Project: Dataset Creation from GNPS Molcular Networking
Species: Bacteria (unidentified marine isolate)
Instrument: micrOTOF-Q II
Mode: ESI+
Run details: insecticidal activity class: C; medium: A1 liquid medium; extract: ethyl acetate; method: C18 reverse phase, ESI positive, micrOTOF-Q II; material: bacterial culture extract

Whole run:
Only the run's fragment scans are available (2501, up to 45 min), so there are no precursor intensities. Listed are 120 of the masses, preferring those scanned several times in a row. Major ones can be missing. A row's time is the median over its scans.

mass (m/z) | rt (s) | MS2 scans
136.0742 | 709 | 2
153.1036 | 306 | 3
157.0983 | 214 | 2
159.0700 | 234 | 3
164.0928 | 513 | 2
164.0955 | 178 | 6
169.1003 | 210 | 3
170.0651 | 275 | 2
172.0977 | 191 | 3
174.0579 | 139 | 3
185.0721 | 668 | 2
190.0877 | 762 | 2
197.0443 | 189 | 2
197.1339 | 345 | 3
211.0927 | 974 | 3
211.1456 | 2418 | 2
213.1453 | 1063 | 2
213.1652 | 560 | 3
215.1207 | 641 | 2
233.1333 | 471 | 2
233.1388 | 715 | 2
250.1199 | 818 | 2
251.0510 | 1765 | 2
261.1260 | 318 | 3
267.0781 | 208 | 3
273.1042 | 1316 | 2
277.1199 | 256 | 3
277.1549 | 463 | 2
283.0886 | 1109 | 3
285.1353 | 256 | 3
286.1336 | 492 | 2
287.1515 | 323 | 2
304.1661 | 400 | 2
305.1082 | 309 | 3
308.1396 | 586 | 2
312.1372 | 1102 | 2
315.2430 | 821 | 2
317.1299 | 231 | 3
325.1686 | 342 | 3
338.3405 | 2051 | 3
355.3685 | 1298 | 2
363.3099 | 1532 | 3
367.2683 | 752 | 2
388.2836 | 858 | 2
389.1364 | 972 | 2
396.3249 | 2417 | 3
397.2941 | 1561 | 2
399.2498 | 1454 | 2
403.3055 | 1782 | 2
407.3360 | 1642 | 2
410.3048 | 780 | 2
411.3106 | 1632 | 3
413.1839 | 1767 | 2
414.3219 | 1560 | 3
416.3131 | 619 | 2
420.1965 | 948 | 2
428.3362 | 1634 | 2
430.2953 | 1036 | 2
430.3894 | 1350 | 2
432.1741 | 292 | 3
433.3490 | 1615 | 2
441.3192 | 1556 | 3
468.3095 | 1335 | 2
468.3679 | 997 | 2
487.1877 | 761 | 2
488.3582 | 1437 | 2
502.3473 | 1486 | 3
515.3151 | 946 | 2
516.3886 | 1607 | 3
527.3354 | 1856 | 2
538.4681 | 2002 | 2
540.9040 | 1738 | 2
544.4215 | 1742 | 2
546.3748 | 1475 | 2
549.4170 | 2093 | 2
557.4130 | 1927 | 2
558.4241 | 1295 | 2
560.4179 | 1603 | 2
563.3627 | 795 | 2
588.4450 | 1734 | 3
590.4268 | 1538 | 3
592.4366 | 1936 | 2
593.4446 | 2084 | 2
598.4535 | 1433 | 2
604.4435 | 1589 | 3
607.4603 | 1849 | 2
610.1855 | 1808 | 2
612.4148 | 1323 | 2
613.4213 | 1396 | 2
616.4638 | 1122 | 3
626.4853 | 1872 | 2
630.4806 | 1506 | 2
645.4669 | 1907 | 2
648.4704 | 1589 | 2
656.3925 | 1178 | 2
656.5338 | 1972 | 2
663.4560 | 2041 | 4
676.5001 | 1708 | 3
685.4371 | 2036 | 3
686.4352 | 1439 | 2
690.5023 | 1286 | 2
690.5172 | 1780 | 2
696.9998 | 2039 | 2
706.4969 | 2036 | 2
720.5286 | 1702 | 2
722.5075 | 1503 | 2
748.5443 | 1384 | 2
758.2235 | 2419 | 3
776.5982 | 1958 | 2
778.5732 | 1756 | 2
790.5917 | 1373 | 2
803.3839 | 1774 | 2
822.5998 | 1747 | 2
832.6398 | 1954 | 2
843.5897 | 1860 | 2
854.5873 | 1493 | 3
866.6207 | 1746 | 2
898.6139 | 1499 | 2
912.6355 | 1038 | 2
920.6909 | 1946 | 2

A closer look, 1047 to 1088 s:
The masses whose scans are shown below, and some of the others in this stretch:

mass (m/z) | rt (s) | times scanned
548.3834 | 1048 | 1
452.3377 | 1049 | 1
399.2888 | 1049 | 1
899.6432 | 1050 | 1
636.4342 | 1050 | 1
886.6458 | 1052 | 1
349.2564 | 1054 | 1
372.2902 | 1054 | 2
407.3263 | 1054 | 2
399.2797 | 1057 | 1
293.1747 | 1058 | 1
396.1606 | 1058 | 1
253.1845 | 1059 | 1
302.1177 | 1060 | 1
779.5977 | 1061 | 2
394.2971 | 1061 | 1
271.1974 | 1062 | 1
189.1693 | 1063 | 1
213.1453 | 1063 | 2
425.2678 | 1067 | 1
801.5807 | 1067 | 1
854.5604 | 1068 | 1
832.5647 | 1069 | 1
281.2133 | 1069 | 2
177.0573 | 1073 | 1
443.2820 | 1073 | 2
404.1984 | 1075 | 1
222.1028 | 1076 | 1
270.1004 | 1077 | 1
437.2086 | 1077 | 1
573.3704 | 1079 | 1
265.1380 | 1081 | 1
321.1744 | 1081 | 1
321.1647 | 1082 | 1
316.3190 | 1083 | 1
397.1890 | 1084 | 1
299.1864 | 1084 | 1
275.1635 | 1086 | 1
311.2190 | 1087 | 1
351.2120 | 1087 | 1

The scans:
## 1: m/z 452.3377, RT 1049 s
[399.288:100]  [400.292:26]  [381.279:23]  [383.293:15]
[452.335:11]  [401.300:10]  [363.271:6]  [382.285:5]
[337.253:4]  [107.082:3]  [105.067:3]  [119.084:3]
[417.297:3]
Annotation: Level 4: C26H46NO5+.
Fragment ions:
- m/z 337.253 C24H33O+
- m/z 363.271 C26H35O+
- m/z 381.279 C26H37O2+
- m/z 399.288 C26H39O3+ (2 H2O + NH3 lost)
- m/z 452.335 C26H46NO5+ (precursor)

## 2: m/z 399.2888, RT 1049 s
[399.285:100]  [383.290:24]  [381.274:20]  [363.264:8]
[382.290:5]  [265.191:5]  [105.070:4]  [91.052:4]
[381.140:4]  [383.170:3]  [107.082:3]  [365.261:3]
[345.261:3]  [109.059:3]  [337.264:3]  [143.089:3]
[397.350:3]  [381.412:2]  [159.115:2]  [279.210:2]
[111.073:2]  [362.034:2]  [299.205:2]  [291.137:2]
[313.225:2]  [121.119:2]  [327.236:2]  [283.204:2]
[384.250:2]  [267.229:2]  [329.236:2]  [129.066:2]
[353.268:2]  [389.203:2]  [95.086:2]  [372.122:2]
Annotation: Ion formula probably C26H39O3+.

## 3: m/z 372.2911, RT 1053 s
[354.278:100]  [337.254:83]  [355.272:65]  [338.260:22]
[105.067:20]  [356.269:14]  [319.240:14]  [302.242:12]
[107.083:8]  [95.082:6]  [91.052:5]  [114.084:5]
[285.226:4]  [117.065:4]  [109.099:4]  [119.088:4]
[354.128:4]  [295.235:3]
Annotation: Ion formula probably C24H38NO2+. This scan alone may not settle the call. Estimated probability 0.74.
Fragment ions:
- m/z 91.052 C7H7+
- m/z 109.099 C8H13+
- m/z 319.240 C24H31+ (2 H2O + NH3 lost)
- m/z 337.254 C24H33O+ (H2O + NH3 lost)
- m/z 354.278 C24H36NO+ (H2O lost)

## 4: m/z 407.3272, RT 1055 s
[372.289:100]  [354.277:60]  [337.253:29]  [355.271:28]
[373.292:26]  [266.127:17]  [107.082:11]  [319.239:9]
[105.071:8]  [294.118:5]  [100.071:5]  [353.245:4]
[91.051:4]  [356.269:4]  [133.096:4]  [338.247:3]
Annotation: Ion C24H43N2O3+, likely [M+NH4]+ of C24H39NO3; structure open. Estimated probability 0.73. Likely class: Steroids and steroid derivatives.
Fragment ions:
- m/z 91.051 C2H7N2O2+
- m/z 105.071 C8H9+
- m/z 107.082 C3H11N2O2+
- m/z 319.239 C19H31N2O2+ (C5H12O lost)
- m/z 354.277 C24H36NO+ (2 H2O + NH3 lost)
- m/z 355.271 C23H35N2O+
- m/z 372.289 C24H38NO2+ (H2O + NH3 lost)

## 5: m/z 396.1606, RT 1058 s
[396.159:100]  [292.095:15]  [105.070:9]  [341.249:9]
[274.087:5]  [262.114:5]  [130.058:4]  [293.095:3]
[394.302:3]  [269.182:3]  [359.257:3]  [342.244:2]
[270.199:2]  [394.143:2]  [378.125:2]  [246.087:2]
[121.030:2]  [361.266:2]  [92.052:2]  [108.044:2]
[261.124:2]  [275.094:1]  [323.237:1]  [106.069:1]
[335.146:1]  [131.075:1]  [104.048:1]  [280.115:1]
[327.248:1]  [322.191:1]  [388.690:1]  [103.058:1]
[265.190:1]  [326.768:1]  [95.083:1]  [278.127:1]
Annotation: By mass alone: 105.070 C8H9+.

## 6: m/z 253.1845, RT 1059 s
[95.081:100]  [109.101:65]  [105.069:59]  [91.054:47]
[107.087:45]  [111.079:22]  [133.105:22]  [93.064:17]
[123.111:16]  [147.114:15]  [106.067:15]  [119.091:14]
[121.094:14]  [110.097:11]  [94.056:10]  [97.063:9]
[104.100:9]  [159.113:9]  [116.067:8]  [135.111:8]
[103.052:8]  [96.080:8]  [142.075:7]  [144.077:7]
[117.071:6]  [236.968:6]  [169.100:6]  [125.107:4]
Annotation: By mass alone: 135.111 C5H15N2O2+.

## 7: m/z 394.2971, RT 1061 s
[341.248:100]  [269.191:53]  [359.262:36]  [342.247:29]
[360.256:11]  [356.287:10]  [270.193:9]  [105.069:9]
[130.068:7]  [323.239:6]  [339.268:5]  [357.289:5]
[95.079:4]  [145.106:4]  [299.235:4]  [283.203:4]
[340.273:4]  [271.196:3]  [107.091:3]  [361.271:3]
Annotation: Ion formula probably C23H40NO4+.

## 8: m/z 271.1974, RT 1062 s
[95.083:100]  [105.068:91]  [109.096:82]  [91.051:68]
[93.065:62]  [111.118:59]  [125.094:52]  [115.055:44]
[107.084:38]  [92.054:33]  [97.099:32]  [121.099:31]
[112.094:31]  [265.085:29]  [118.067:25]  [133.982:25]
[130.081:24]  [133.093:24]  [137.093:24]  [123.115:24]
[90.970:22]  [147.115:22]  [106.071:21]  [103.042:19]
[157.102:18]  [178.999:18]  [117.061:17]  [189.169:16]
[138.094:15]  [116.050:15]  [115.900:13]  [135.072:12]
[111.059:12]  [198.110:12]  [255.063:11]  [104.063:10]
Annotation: By mass alone: 111.118 C8H15+, 97.099 C7H13+.

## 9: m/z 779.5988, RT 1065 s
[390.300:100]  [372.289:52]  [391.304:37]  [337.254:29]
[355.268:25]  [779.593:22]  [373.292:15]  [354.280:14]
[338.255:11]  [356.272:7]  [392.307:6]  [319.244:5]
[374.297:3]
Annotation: Ion formula probably C48H79N2O6+. This ion alone may not settle the call. Estimated probability 0.52.
Fragment ions:
- m/z 354.280 C24H36NO+
- m/z 372.289 C24H38NO2+
- m/z 390.300 C24H40NO3+
- m/z 779.593 C48H79N2O6+ (precursor)

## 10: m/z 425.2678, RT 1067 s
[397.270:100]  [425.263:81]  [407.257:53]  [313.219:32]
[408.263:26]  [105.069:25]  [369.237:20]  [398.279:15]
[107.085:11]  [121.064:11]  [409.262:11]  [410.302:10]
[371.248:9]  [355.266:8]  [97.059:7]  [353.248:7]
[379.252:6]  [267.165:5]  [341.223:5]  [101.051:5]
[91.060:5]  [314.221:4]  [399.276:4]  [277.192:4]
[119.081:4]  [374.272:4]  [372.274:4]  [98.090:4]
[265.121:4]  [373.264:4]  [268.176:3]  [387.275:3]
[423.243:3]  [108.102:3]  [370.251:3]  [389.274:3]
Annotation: Ion formula probably C27H37O4+. Estimated probability 0.61.
Fragment ions:
- m/z 105.069 C8H9+
- m/z 107.085 C8H11+
- m/z 121.064 C8H9O+
- m/z 277.192 C21H25+
- m/z 341.223 C26H29+
- m/z 353.248 C24H33O2+ (C3H4O2 lost)
- m/z 369.237 C24H33O3+ (C3H4O lost)
- m/z 397.270 C26H37O3+ (CO lost)
- m/z 407.257 C27H35O3+ (H2O lost)
- m/z 425.263 C27H37O4+ (precursor)

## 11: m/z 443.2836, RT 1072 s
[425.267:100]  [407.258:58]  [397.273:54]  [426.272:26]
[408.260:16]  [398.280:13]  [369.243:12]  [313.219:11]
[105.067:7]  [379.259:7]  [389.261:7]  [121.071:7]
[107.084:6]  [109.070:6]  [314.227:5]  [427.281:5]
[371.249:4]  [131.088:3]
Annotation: Precursor loses H2O to 425.267, 2 H2O to 407.258, CH2O2 to 397.273.

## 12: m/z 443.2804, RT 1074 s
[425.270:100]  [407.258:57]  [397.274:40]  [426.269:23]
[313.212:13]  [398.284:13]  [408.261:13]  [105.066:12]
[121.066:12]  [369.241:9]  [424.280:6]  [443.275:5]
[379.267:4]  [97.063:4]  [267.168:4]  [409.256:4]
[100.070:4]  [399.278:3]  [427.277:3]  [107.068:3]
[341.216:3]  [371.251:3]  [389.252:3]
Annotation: Precursor loses H2O to 425.270, 2 H2O to 407.258, CH2O2 to 397.274.

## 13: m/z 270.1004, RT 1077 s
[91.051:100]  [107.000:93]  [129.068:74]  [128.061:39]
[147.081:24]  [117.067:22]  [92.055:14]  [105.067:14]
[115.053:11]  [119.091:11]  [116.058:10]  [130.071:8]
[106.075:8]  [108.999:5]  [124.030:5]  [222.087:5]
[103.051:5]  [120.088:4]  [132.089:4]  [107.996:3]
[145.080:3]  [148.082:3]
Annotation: Not annotated.

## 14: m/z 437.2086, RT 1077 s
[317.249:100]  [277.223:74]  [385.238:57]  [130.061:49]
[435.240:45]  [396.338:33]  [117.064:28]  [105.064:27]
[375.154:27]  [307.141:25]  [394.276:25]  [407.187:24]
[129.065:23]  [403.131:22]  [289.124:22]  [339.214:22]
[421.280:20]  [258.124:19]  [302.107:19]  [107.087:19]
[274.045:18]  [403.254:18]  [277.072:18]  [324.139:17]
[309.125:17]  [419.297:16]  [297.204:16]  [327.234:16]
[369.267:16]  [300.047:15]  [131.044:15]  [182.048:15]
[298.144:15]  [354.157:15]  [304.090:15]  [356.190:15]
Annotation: By mass alone: 107.087 C8H11+, 105.064 C3H9N2O2+.

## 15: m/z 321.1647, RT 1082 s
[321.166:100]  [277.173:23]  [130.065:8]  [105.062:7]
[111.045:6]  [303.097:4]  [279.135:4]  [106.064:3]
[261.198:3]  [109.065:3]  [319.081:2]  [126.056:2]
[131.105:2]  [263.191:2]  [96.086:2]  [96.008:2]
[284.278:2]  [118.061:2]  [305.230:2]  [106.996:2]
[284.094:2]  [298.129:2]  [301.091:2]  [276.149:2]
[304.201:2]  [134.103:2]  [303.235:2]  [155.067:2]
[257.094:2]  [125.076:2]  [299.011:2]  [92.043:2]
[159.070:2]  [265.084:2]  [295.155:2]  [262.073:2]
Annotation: Precursor loses CO2 to 277.173. By mass alone: 126.056 C6H8NO2+, 96.008 C4H2NO2+.

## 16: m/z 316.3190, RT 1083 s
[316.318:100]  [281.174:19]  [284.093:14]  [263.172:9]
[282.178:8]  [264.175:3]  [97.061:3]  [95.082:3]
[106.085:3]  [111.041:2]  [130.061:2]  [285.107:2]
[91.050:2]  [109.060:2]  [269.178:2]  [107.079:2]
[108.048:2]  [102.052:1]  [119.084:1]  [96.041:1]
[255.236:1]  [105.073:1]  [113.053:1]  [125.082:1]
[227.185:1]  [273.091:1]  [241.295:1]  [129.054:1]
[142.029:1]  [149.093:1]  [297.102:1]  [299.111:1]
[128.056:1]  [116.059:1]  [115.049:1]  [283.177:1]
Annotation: By mass alone: 107.079 C3H11N2O2+, 106.085 C4H12NO2+.

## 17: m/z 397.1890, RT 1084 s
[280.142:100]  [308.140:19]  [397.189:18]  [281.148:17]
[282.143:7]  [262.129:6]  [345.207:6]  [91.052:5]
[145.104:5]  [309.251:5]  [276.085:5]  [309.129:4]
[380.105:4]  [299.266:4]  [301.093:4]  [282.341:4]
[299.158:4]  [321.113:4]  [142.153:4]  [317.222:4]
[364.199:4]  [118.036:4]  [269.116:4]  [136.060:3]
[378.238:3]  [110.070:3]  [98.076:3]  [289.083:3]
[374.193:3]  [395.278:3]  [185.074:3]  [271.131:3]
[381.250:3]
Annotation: Ion C21H25N4O4+, likely [M+H]+ of C21H24N4O4; structure open. This scan alone may not settle the call. Estimated probability 0.84.
Fragment ions:
- m/z 91.052 C7H7+
- m/z 280.142 C17H18N3O+
- m/z 282.143 C13H20N3O4+
- m/z 308.140 C18H18N3O2+ (C3H7NO2 lost)
- m/z 397.189 C21H25N4O4+ (precursor)
Structure candidates for C21H24N4O4 [M+H]+, most likely first:
- 0.15 CC(C)CC(NC(=O)c1cc2c(cn1)[nH]c1ccccc12)C(=O)NC(C)C(=O)O
- 0.09 CCC(C)C(NC(=O)c1cc2c(cn1)[nH]c1ccccc12)C(=O)NC(C)C(=O)O
- 0.76 something else

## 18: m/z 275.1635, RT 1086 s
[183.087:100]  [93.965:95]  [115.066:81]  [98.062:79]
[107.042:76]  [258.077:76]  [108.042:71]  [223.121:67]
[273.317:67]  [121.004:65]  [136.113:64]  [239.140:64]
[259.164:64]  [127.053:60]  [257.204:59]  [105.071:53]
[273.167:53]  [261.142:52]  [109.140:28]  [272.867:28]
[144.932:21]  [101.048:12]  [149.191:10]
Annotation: Precursor loses 2 H2O to 239.140. By mass alone: 136.113 C9H14N+.

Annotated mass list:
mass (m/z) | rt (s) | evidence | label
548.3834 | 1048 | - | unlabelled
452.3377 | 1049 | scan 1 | C26H46NO5+
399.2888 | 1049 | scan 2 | tentatively C26H39O3+
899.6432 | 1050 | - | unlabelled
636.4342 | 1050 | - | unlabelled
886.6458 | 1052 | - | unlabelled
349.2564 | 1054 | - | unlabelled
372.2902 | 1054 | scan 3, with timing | probably [M+H-H2O]+ of the molecule that gives 407.3263 (C24H39NO3)
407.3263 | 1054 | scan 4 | probably C24H39NO3 [M+NH4]+
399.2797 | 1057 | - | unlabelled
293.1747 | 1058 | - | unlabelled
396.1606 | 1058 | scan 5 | unlabelled
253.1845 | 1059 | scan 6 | unlabelled
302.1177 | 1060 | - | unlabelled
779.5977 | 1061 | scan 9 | tentatively C48H79N2O6+
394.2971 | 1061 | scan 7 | tentatively C23H40NO4+
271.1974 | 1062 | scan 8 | unlabelled
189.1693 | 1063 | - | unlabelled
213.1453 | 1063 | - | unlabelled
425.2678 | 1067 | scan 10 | tentatively C27H37O4+
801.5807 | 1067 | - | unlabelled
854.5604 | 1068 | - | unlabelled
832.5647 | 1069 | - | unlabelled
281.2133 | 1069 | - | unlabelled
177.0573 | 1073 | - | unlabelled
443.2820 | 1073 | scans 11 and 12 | unlabelled
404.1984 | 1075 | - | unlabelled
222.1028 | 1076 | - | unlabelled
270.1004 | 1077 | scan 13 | unlabelled
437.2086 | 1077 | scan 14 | unlabelled
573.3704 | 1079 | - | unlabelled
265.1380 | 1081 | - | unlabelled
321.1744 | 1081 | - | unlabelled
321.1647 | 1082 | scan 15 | unlabelled
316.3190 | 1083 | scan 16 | unlabelled
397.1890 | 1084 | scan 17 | probably C21H24N4O4 [M+H]+
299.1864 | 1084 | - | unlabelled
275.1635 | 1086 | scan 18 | unlabelled
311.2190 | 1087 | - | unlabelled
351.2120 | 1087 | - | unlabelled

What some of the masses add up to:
- At 1054 s, 2 masses probably come from one molecule, C24H39NO3: 407.3263 [M+NH4]+ and 372.2902 [M+H-H2O]+.